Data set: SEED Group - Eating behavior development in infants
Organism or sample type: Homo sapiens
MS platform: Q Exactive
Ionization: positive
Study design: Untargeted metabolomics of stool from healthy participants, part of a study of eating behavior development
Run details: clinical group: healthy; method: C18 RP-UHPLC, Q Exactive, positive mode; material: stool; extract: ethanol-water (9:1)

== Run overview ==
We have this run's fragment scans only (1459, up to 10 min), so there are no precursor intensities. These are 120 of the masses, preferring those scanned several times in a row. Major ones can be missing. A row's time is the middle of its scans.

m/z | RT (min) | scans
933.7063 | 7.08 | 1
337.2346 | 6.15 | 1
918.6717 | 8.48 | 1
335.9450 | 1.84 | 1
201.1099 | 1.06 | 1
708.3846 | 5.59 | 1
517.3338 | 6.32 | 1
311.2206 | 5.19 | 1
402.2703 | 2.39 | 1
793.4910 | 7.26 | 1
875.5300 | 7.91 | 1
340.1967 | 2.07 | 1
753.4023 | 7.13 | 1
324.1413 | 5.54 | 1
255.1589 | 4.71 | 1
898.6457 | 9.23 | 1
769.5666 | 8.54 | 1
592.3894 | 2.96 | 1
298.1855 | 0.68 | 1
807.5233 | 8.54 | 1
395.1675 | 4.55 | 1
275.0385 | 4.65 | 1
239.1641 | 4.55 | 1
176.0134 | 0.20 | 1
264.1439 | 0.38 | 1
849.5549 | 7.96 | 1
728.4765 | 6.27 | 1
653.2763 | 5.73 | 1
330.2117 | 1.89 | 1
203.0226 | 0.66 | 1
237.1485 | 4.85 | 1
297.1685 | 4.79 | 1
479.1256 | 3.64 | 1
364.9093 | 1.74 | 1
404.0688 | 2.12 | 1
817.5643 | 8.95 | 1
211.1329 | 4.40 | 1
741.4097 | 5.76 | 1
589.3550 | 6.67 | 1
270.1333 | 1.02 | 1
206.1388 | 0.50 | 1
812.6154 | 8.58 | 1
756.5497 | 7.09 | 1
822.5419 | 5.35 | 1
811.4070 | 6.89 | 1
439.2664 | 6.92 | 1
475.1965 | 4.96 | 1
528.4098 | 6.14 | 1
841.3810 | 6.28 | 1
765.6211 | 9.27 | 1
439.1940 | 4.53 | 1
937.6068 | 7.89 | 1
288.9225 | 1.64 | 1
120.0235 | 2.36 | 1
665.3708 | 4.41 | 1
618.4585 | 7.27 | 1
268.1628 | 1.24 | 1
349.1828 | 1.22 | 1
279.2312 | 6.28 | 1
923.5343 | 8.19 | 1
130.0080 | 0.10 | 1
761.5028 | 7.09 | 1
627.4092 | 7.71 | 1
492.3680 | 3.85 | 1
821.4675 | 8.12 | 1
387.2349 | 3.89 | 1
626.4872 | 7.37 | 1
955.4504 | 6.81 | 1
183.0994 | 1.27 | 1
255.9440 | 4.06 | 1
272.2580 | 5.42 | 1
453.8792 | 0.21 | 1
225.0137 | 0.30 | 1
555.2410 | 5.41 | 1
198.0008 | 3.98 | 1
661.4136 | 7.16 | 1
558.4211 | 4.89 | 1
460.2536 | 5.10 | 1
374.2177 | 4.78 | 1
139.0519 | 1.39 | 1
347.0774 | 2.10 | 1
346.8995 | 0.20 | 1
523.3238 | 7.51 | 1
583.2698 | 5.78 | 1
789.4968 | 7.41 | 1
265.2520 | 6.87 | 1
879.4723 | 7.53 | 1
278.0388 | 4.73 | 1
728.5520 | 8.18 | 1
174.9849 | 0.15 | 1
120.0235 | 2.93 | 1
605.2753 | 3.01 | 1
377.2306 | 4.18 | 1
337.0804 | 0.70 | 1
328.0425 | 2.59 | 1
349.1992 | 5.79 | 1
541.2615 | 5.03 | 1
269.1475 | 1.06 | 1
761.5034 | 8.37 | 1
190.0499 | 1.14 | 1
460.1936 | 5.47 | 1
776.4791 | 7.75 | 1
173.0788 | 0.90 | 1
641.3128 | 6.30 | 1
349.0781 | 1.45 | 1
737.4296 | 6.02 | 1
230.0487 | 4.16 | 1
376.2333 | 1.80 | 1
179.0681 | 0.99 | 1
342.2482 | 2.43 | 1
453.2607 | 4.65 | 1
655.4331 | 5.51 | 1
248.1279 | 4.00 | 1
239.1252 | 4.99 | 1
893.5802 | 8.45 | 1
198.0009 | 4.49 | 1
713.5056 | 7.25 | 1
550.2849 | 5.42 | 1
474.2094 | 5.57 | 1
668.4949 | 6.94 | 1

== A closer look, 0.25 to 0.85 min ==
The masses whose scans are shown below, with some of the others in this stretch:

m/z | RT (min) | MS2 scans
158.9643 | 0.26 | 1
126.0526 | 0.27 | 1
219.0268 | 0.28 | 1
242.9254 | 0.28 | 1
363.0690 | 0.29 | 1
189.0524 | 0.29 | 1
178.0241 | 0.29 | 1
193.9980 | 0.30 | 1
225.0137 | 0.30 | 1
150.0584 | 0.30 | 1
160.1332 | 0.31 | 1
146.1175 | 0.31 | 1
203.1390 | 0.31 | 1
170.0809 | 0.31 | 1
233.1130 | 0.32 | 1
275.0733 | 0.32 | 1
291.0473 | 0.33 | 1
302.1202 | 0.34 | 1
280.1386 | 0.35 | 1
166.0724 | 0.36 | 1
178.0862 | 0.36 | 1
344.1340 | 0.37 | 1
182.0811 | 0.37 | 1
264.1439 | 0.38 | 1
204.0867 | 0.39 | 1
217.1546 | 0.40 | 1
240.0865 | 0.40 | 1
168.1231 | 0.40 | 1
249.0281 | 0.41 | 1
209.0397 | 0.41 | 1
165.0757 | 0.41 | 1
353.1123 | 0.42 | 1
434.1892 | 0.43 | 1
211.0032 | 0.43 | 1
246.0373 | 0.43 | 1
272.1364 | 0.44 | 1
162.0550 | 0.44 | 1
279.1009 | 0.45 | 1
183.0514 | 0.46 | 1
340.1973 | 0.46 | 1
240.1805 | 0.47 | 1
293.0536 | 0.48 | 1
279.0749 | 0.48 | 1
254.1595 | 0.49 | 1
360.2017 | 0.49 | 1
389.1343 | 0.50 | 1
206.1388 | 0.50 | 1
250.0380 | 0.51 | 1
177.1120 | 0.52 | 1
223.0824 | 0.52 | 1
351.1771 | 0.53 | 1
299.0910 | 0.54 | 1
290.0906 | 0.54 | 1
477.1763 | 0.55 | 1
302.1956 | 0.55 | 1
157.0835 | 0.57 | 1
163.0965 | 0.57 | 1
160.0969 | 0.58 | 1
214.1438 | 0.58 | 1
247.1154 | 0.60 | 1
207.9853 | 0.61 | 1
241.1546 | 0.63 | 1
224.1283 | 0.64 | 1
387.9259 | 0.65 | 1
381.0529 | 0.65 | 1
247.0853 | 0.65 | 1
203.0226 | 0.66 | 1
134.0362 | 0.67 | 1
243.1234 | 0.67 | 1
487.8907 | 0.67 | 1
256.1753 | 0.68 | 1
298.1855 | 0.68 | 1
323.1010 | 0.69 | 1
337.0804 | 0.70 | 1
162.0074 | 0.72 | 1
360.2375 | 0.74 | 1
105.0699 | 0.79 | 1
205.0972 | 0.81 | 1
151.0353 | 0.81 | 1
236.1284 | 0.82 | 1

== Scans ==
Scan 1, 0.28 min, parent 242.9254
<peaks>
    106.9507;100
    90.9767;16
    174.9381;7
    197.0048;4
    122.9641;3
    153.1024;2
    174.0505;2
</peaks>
Reads as inorganic or metal-containing ion.

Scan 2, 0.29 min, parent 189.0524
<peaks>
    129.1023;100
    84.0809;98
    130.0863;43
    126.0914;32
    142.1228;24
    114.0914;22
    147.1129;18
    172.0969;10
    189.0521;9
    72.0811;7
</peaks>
By mass alone: 84.0809 C5H10N+, 72.0811 C4H10N+. Commonly read as 84.0809 (lysine or pipecolate immonium), though other structures fit. No confident formula. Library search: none.

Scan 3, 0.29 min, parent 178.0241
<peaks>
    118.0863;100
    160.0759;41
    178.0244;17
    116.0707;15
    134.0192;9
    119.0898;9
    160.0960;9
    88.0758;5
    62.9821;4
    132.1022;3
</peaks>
No confident formula. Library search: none.

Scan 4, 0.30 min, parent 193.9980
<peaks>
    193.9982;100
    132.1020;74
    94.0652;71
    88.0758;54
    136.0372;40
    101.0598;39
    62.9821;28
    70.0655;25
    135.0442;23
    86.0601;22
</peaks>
No confident formula. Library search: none.

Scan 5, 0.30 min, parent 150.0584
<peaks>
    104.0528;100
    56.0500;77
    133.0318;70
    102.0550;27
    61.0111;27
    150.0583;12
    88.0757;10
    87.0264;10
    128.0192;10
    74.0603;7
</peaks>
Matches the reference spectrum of Methionine. Formula C5H11NO2S, ion [M+H]+, structure CSCCC(N)C(=O)O. Isomers are not excluded. (Organic acids and derivatives > Carboxylic acids and derivatives).
Fragment ions:
  150.0583: precursor
  133.0318: C5H9O2S+ (NH3 lost)
  104.0528: C4H10NS+ (CH2O2 lost)
  102.0550: C4H8NO2+ (CH4S lost)
  87.0264: C4H7S+ (CH5NO2 lost)
  74.0603: C3H8NO+ (C2H4OS lost)
  61.0111: C2H5S+ (C3H7NO2 lost)
  56.0500: C3H6N+ (C2H6O2S lost)

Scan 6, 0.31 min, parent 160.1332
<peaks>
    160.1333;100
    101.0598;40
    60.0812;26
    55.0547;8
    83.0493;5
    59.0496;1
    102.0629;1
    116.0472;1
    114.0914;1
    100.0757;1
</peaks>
Composition C8H18NO2+; not identified further.
Fragment ions:
  160.1333: precursor
  101.0598: C5H9O2+ (C3H9N lost)
  83.0493: C5H7O+
  60.0812: C3H10N+
  55.0547: C4H7+

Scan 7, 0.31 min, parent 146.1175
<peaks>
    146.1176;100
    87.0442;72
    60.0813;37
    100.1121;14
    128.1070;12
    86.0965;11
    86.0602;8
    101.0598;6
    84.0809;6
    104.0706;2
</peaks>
Composition C7H16NO2+; not identified further.
Fragment ions:
  146.1176: precursor
  128.1070: C7H14NO+ (H2O lost)
  101.0598: C5H9O2+ (C2H7N lost)
  100.1121: C6H14N+ (CH2O2 lost)
  87.0442: C4H7O2+ (C3H9N lost)
  86.0965: C5H12N+ (C2H4O2 lost)
  86.0602: C4H8NO+ (C3H8O lost)
  84.0809: C5H10N+ (C2H6O2 lost)
  60.0813: C3H10N+ (C4H6O2 lost)

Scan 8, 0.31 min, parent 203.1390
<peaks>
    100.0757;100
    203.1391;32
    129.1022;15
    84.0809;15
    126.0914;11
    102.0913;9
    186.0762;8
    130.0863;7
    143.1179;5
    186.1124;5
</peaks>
Composition C9H19N2O3+; not identified further.
Fragment ions:
  203.1391: precursor
  186.1124: C9H16NO3+ (NH3 lost)
  143.1179: C7H15N2O+ (C2H4O2 lost)
  130.0863: C6H12NO2+ (C3H7NO lost)
  129.1022: C6H13N2O+ (C3H6O2 lost)
  126.0914: C7H12NO+ (C2H7NO2 lost)
  102.0913: C5H12NO+
  100.0757: C5H10NO+
  84.0809: C5H10N+

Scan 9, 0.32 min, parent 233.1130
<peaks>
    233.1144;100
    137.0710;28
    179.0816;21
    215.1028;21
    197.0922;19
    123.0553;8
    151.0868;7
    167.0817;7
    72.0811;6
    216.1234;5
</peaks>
C9H17N2O5+; most likely C9H16N2O5 as [M+H]+. No structure assigned.
Fragment ions:
  233.1144: precursor
  215.1028: C9H15N2O4+ (H2O lost)
  197.0922: C9H13N2O3+ (2 H2O lost)
  179.0816: C9H11N2O2+ (3 H2O lost)
  167.0817: C8H11N2O2+
  151.0868: C8H11N2O+
  137.0710: C7H9N2O+
  123.0553: C6H7N2O+
  72.0811: C4H10N+
Structure candidates for C9H16N2O5 [M+H]+, most likely first:
  CC(O)c1ncc(C(O)C(O)C(O)CO)[nH]1: 44%
  something else: 56%

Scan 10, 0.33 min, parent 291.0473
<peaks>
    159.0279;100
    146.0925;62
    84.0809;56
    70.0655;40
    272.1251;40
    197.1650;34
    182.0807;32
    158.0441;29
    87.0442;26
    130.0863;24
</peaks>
By mass alone: 130.0863 C6H12NO2+, 87.0442 C4H7O2+, 84.0809 C5H10N+, 70.0655 C4H8N+. Commonly read as 84.0809 (lysine or pipecolate immonium), 70.0655 (proline immonium), though other structures fit. No confident formula. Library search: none.

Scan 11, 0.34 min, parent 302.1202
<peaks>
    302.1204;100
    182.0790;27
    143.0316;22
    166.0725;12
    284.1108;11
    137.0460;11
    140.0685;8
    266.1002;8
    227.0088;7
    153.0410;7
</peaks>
Composition C11H21NNaO7+; not identified further.
Fragment ions:
  302.1204: precursor
  284.1108: C11H19NNaO6+ (H2O lost)
  182.0790: C7H13NNaO3+
  143.0316: C4H8NaO4+
  140.0685: C5H11NNaO2+

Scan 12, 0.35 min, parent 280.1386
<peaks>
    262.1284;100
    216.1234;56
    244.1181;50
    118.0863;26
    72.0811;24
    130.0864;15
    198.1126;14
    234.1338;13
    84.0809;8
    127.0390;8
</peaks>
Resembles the [M+H]+ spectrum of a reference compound (CC(C)(C)C(N)C(=O)OCC(=O)C(O)C(O)C(O)CO, m/z 294.1547); the precursor differs by -CH2. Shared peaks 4, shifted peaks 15. That gives C11H21NO7 ([M+H]+). The formula is firmer than the structure.
Fragment ions:
  262.1284: C11H20NO6+ (H2O lost)
  244.1181: C11H18NO5+ (2 H2O lost)
  234.1338: C10H20NO5+ (CH2O2 lost)
  216.1234: C10H18NO4+ (CH2O2 + H2O lost)
  198.1126: C10H16NO3+
  130.0864: C6H12NO2+
  118.0863: C5H12NO2+
  84.0809: C5H10N+
  72.0811: C4H10N+

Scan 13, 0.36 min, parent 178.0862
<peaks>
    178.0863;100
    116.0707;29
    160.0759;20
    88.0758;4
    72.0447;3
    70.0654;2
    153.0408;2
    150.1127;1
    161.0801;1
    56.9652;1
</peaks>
C10H12NO2+; most likely C10H11NO2 as [M+H]+. No structure assigned.

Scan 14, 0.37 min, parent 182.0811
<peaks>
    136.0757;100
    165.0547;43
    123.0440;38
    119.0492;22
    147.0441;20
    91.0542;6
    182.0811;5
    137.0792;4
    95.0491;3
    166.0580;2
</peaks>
C9H11NO3, seen as [M+H]+. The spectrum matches Tyrosine, NC(Cc1ccc(O)cc1)C(=O)O (MSI level 2). (Organic acids and derivatives > Carboxylic acids and derivatives).
Fragment ions:
  182.0811: precursor
  165.0547: C9H9O3+ (NH3 lost)
  147.0441: C9H7O2+ (H2O + NH3 lost)
  136.0757: C8H10NO+ (CH2O2 lost)
  123.0440: C7H7O2+ (C2H5NO lost)
  119.0492: C8H7O+ (CH5NO2 lost)
  95.0491: C6H7O+ (C3H5NO2 lost)
  91.0542: C7H7+ (C2H5NO3 lost)

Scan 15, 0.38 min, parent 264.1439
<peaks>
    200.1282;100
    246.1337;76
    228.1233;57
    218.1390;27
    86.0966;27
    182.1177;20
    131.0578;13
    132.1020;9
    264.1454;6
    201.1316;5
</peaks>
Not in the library, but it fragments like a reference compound (CC(C)CC(NC(C=O)C(O)C(O)C(O)CO)C(=O)O) offset by -30.0106 = -CH2O. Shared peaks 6, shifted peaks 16. That gives C11H21NO6 ([M+H]+). Treat the relationship as a lead only.
Fragment ions:
  264.1454: precursor
  246.1337: C11H20NO5+ (H2O lost)
  228.1233: C11H18NO4+ (2 H2O lost)
  218.1390: C10H20NO4+ (CH2O2 lost)
  200.1282: C10H18NO3+ (CH2O2 + H2O lost)
  182.1177: C10H16NO2+
  132.1020: C6H14NO2+
  86.0966: C5H12N+

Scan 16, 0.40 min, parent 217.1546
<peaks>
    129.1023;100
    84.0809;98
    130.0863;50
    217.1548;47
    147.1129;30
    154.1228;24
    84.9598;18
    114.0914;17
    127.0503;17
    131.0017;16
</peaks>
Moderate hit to Lys-C4:0, CCCC(=O)NC(CCCCN)C(=O)O; C10H20N2O3 as [M+H]+. The formula is firmer than the structure. Could also be C4:0 N-Acyl Lysine (CCCC(=O)NCCCCC(N)C(=O)O).
Fragment ions:
  217.1548: precursor
  154.1228: C9H16NO+ (CH5NO2 lost)
  147.1129: C6H15N2O2+ (C4H6O lost)
  130.0863: C6H12NO2+ (C4H9NO lost)
  129.1023: C6H13N2O+ (C4H8O2 lost)
  84.0809: C5H10N+

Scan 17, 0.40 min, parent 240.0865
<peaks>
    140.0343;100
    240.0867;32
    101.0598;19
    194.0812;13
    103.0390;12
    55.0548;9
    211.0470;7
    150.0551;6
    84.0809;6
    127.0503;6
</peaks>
C11H14NO5+; most likely C11H13NO5 as [M+H]+. No structure assigned. Class: Pyridines and derivatives.
Fragment ions:
  240.0867: precursor
  194.0812: C10H12NO3+ (CH2O2 lost)
  150.0551: C8H8NO2+ (C3H6O3 lost)
  140.0343: C6H6NO3+
  103.0390: C4H7O3+
  101.0598: C5H9O2+
  84.0809: C5H10N+
  55.0548: C4H7+

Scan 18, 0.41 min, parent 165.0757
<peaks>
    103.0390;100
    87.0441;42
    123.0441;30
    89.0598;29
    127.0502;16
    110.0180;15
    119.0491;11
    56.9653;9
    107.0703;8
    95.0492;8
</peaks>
C6H13O5+; most likely C6H12O5 as [M+H]+. No structure assigned.
Fragment ions:
  107.0703: C4H11O3+ (C2H2O2 lost)
  103.0390: C4H7O3+ (C2H6O2 lost)
  89.0598: C4H9O2+ (C2H4O3 lost)
  87.0441: C4H7O2+ (C2H6O3 lost)

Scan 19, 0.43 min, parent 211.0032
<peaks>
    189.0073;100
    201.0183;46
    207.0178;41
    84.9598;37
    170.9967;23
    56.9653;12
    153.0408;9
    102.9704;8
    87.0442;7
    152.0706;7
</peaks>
No confident formula. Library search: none.

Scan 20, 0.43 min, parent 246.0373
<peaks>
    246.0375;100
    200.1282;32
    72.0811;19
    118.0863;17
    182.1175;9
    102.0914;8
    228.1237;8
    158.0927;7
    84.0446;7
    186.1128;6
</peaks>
Composition C10H9NNaO5+; not identified further. This ion alone may not settle the call.

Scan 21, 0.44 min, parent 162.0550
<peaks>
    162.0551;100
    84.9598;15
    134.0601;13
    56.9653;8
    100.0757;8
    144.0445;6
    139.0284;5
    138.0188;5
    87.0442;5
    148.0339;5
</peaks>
C9H8NO2+; most likely C9H7NO2 as [M+H]+. No structure assigned.

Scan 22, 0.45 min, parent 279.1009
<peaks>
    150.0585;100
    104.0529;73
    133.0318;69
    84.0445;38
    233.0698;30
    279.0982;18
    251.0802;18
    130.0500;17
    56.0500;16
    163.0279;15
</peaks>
C10H19N2O5S+; most likely C10H18N2O5S as [M+H]+. No structure assigned. Class: Carboxylic acids and derivatives.
Fragment ions:
  279.0982: precursor
  150.0585: C5H12NO2S+
  133.0318: C5H9O2S+
  130.0500: C5H8NO3+
  104.0529: C4H10NS+
  84.0445: C4H6NO+
  56.0500: C3H6N+
Structure candidates for C10H18N2O5S [M+H]+, most likely first:
  gamma-Glutamylmethionine, CSCCC(NC(=O)CCC(N)C(=O)O)C(=O)O: 11%
  something else: 89%

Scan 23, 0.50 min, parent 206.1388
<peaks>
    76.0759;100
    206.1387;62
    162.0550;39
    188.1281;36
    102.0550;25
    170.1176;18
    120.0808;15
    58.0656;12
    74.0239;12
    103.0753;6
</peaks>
[M+H]+ of Dexpanthenol (C9H19NO4); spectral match. CC(C)(CO)C(O)C(=O)NCCCO. Compound class: Lipids and lipid-like molecules / Fatty Acyls.
Fragment ions:
  206.1387: precursor
  188.1281: C9H18NO3+ (H2O lost)
  170.1176: C9H16NO2+ (2 H2O lost)
  103.0753: C5H11O2+
  102.0550: C4H8NO2+
  76.0759: C3H10NO+
  74.0239: C2H4NO2+
  58.0656: C3H8N+

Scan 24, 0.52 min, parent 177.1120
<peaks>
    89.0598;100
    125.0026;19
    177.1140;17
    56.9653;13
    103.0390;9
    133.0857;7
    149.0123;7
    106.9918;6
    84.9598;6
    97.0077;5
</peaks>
Composition C8H17O4+; not identified further.
Fragment ions:
  177.1140: precursor
  103.0390: C4H7O3+ (C4H10O lost)
  89.0598: C4H9O2+ (C4H8O2 lost)

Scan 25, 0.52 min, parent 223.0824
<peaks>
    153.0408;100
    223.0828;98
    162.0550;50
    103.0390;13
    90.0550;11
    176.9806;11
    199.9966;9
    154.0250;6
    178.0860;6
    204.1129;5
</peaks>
C9H11N4O3+; most likely C9H10N4O3 as [M+H]+. No structure assigned.
Fragment ions:
  223.0828: precursor
  154.0250: C5H4N3O3+ (C4H7N lost)
  153.0408: C5H5N4O2+ (C4H6O lost)
  103.0390: C4H7O3+
  90.0550: C3H8NO2+
Structure candidates for C9H10N4O3 [M+H]+, most likely first:
  1-(3-oxobutyl)-3,7-dihydropurine-2,6-dione, CC(=O)CCn1c(=O)[nH]c2nc[nH]c2c1=O: 13%
  something else: 87%

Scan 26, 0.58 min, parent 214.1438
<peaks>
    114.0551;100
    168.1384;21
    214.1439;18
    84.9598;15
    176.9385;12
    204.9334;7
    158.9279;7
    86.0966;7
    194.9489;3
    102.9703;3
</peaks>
C11H20NO3+; most likely C11H19NO3 as [M+H]+. No structure assigned. Class: Carboxylic acids and derivatives.
Fragment ions:
  214.1439: precursor
  168.1384: C10H18NO+ (CH2O2 lost)
  114.0551: C5H8NO2+
  86.0966: C5H12N+

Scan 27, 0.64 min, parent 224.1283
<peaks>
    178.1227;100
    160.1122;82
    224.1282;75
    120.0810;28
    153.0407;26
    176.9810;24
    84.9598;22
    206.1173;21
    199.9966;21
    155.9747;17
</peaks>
Composition C12H18NO3+; not identified further.
Fragment ions:
  224.1282: precursor
  206.1173: C12H16NO2+ (H2O lost)
  178.1227: C11H16NO+ (CH2O2 lost)
  160.1122: C11H14N+ (CH2O2 + H2O lost)
  120.0810: C8H10N+

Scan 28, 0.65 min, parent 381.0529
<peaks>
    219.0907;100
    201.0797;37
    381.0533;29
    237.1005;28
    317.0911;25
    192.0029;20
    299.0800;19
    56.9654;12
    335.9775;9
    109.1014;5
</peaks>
Ranked ion formulas (unconfirmed): C11H17N4O7S2+ 0.20. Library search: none.

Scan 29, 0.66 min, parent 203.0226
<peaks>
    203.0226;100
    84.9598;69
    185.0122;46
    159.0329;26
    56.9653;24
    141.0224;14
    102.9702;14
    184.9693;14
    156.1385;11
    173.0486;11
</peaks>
Reads as calcium adduct ion (CaC6H11O5+).

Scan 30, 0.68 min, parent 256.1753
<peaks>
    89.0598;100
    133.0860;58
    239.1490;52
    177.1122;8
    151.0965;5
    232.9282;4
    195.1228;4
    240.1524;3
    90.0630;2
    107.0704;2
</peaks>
Tentative: pentaethylene glycol (C10H22O6, [M+NH4]+), OCCOCCOCCOCCOCCO, or a close isomer.
Fragment ions:
  177.1122: C8H17O4+
  89.0598: C4H9O2+

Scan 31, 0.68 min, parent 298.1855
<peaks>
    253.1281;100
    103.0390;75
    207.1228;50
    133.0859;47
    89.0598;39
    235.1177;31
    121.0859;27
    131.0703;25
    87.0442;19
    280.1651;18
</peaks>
C12H28NO7+; most likely C12H24O7 as [M+NH4]+. No structure assigned. Class: Carboxylic acids and derivatives.
Fragment ions:
  253.1281: C10H21O7+ (C2H7N lost)
  235.1177: C10H19O6+
  207.1228: C9H19O5+ (C3H9NO2 lost)
  131.0703: C6H11O3+
  121.0859: C5H13O3+
  103.0390: C4H7O3+
  89.0598: C4H9O2+
  87.0442: C4H7O2+
Structure candidates for C12H24O7 [M+NH4]+, most likely first:
  CCOC(=O)COCCOCCOCCOCCO: 48%
  something else: 52%

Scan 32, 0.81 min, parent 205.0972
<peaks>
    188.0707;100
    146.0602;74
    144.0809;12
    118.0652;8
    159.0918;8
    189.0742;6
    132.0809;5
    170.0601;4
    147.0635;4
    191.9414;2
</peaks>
C11H12N2O2, seen as [M+H]+. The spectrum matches Tryptophan, NC(Cc1c[nH]c2ccccc12)C(=O)O (MSI level 2). The spectrum does not separate it from O=C(O)CNCc1c[nH]c2ccccc12. Compound class: Indoles and derivatives.
Fragment ions:
  188.0707: C11H10NO2+ (NH3 lost)
  170.0601: C11H8NO+ (H2O + NH3 lost)
  159.0918: C10H11N2+ (CH2O2 lost)
  146.0602: C9H8NO+ (C2H5NO lost)
  144.0809: C10H10N+ (CH3NO2 lost)
  132.0809: C9H10N+ (C2H3NO2 lost)
  118.0652: C8H8N+ (C3H5NO2 lost)

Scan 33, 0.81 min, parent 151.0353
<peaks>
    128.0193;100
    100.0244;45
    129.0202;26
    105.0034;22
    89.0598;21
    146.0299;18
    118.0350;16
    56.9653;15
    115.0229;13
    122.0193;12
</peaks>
Reads as magnesium adduct ion (MgC5H7N2O2+).

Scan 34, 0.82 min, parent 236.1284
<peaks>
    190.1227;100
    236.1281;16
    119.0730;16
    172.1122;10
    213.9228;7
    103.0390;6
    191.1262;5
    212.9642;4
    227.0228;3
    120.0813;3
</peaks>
C13H18NO3+; most likely C13H17NO3 as [M+H]+. No structure assigned. Class: Carboxylic acids and derivatives.
Fragment ions:
  236.1281: precursor
  190.1227: C12H16NO+ (CH2O2 lost)
  172.1122: C12H14N+ (CH2O2 + H2O lost)
  119.0730: C8H9N+•
  103.0390: C4H7O3+
Structure candidates for C13H17NO3 [M+H]+, most likely first:
  CC(=O)C(C)NC(Cc1ccccc1)C(=O)O (in silico): 19%
  something else: 81%

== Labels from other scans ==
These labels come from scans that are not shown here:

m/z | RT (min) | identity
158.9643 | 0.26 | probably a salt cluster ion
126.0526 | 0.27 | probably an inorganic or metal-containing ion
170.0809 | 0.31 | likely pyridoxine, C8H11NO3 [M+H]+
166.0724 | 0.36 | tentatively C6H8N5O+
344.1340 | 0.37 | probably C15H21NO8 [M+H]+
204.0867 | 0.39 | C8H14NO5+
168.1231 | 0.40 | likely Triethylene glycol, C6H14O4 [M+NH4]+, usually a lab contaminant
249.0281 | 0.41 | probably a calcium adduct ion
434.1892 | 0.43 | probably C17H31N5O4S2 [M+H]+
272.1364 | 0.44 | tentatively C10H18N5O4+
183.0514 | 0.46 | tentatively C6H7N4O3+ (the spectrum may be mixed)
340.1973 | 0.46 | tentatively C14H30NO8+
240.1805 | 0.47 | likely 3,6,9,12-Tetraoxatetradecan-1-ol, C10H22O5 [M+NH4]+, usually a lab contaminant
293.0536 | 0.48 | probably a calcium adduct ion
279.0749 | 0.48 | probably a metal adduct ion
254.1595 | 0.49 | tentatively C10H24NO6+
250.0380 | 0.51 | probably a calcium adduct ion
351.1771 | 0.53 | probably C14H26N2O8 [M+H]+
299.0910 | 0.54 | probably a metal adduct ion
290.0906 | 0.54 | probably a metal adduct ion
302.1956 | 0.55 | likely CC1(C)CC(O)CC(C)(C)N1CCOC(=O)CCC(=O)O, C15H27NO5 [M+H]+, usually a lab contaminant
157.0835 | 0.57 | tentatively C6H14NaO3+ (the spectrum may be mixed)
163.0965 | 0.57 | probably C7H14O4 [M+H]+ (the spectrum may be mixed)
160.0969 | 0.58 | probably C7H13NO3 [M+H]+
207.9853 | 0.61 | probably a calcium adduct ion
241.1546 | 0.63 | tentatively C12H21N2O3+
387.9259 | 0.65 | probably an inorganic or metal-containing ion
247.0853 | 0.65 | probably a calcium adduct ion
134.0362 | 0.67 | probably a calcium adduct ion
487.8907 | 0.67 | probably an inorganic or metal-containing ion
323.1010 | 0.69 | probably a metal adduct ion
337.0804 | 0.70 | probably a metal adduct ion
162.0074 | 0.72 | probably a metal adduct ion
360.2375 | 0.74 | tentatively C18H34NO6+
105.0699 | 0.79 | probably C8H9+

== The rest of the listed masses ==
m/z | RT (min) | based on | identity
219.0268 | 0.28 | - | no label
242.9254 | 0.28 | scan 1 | probably an inorganic or metal-containing ion
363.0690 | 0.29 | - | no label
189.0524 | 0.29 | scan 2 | no label
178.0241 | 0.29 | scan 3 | no label
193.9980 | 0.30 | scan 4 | no label
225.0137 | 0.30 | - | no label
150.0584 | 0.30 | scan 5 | putatively Methionine, C5H11NO2S [M+H]+
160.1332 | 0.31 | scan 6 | C8H18NO2+
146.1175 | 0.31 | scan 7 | C7H16NO2+
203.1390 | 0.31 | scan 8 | C9H19N2O3+
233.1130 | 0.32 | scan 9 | probably C9H16N2O5 [M+H]+
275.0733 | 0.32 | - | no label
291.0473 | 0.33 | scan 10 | no label
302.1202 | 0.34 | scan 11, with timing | probably [M+Na]+ of the molecule that gives 280.1386 (C11H21NO7)
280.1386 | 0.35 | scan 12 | probably C11H21NO7 [M+H]+
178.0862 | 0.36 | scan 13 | probably C10H11NO2 [M+H]+
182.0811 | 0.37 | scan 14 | putatively Tyrosine, C9H11NO3 [M+H]+
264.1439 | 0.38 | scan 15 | probably C11H21NO6 [M+H]+
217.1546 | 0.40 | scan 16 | tentatively Lys-C4:0 or an isomer, C10H20N2O3 [M+H]+
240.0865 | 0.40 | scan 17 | probably C11H13NO5 [M+H]+
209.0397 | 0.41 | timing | probably [M+2Na-H]+ of the molecule that gives 165.0757 (C6H12O5)
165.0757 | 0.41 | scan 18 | probably C6H12O5 [M+H]+
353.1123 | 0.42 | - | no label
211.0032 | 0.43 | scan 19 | no label
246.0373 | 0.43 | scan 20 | probably C10H9NNaO5+
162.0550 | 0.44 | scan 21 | probably C9H7NO2 [M+H]+
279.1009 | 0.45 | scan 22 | probably C10H18N2O5S [M+H]+
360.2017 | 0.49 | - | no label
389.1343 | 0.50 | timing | probably [M+K]+ of the molecule that gives 351.1771 (C14H26N2O8)
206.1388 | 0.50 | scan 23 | putatively Dexpanthenol, C9H19NO4 [M+H]+
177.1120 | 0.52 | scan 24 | C8H17O4+
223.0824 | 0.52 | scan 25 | probably C9H10N4O3 [M+H]+
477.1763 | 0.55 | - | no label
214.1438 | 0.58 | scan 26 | probably C11H19NO3 [M+H]+
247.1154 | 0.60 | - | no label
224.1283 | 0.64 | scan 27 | C12H18NO3+
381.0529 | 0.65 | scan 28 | no label
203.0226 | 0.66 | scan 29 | probably a calcium adduct ion
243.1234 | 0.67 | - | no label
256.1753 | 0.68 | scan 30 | tentatively pentaethylene glycol or an isomer, C10H22O6 [M+NH4]+, usually a lab contaminant
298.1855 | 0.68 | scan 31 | probably C12H24O7 [M+NH4]+
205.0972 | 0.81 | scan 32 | putatively Tryptophan or an isomer, C11H12N2O2 [M+H]+
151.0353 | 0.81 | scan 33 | probably a magnesium adduct ion
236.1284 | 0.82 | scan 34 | probably C13H17NO3 [M+H]+

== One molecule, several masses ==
- At 0.35 min, 2 masses probably come from one molecule, C11H21NO7: 280.1386 [M+H]+ and 302.1202 [M+Na]+.
- At 0.41 min, 2 masses probably come from one molecule, C6H12O5: 165.0757 [M+H]+ and 209.0397 [M+2Na-H]+.
- At 0.53 min, 2 masses probably come from one molecule, C14H26N2O8: 351.1771 [M+H]+ and 389.1343 [M+K]+.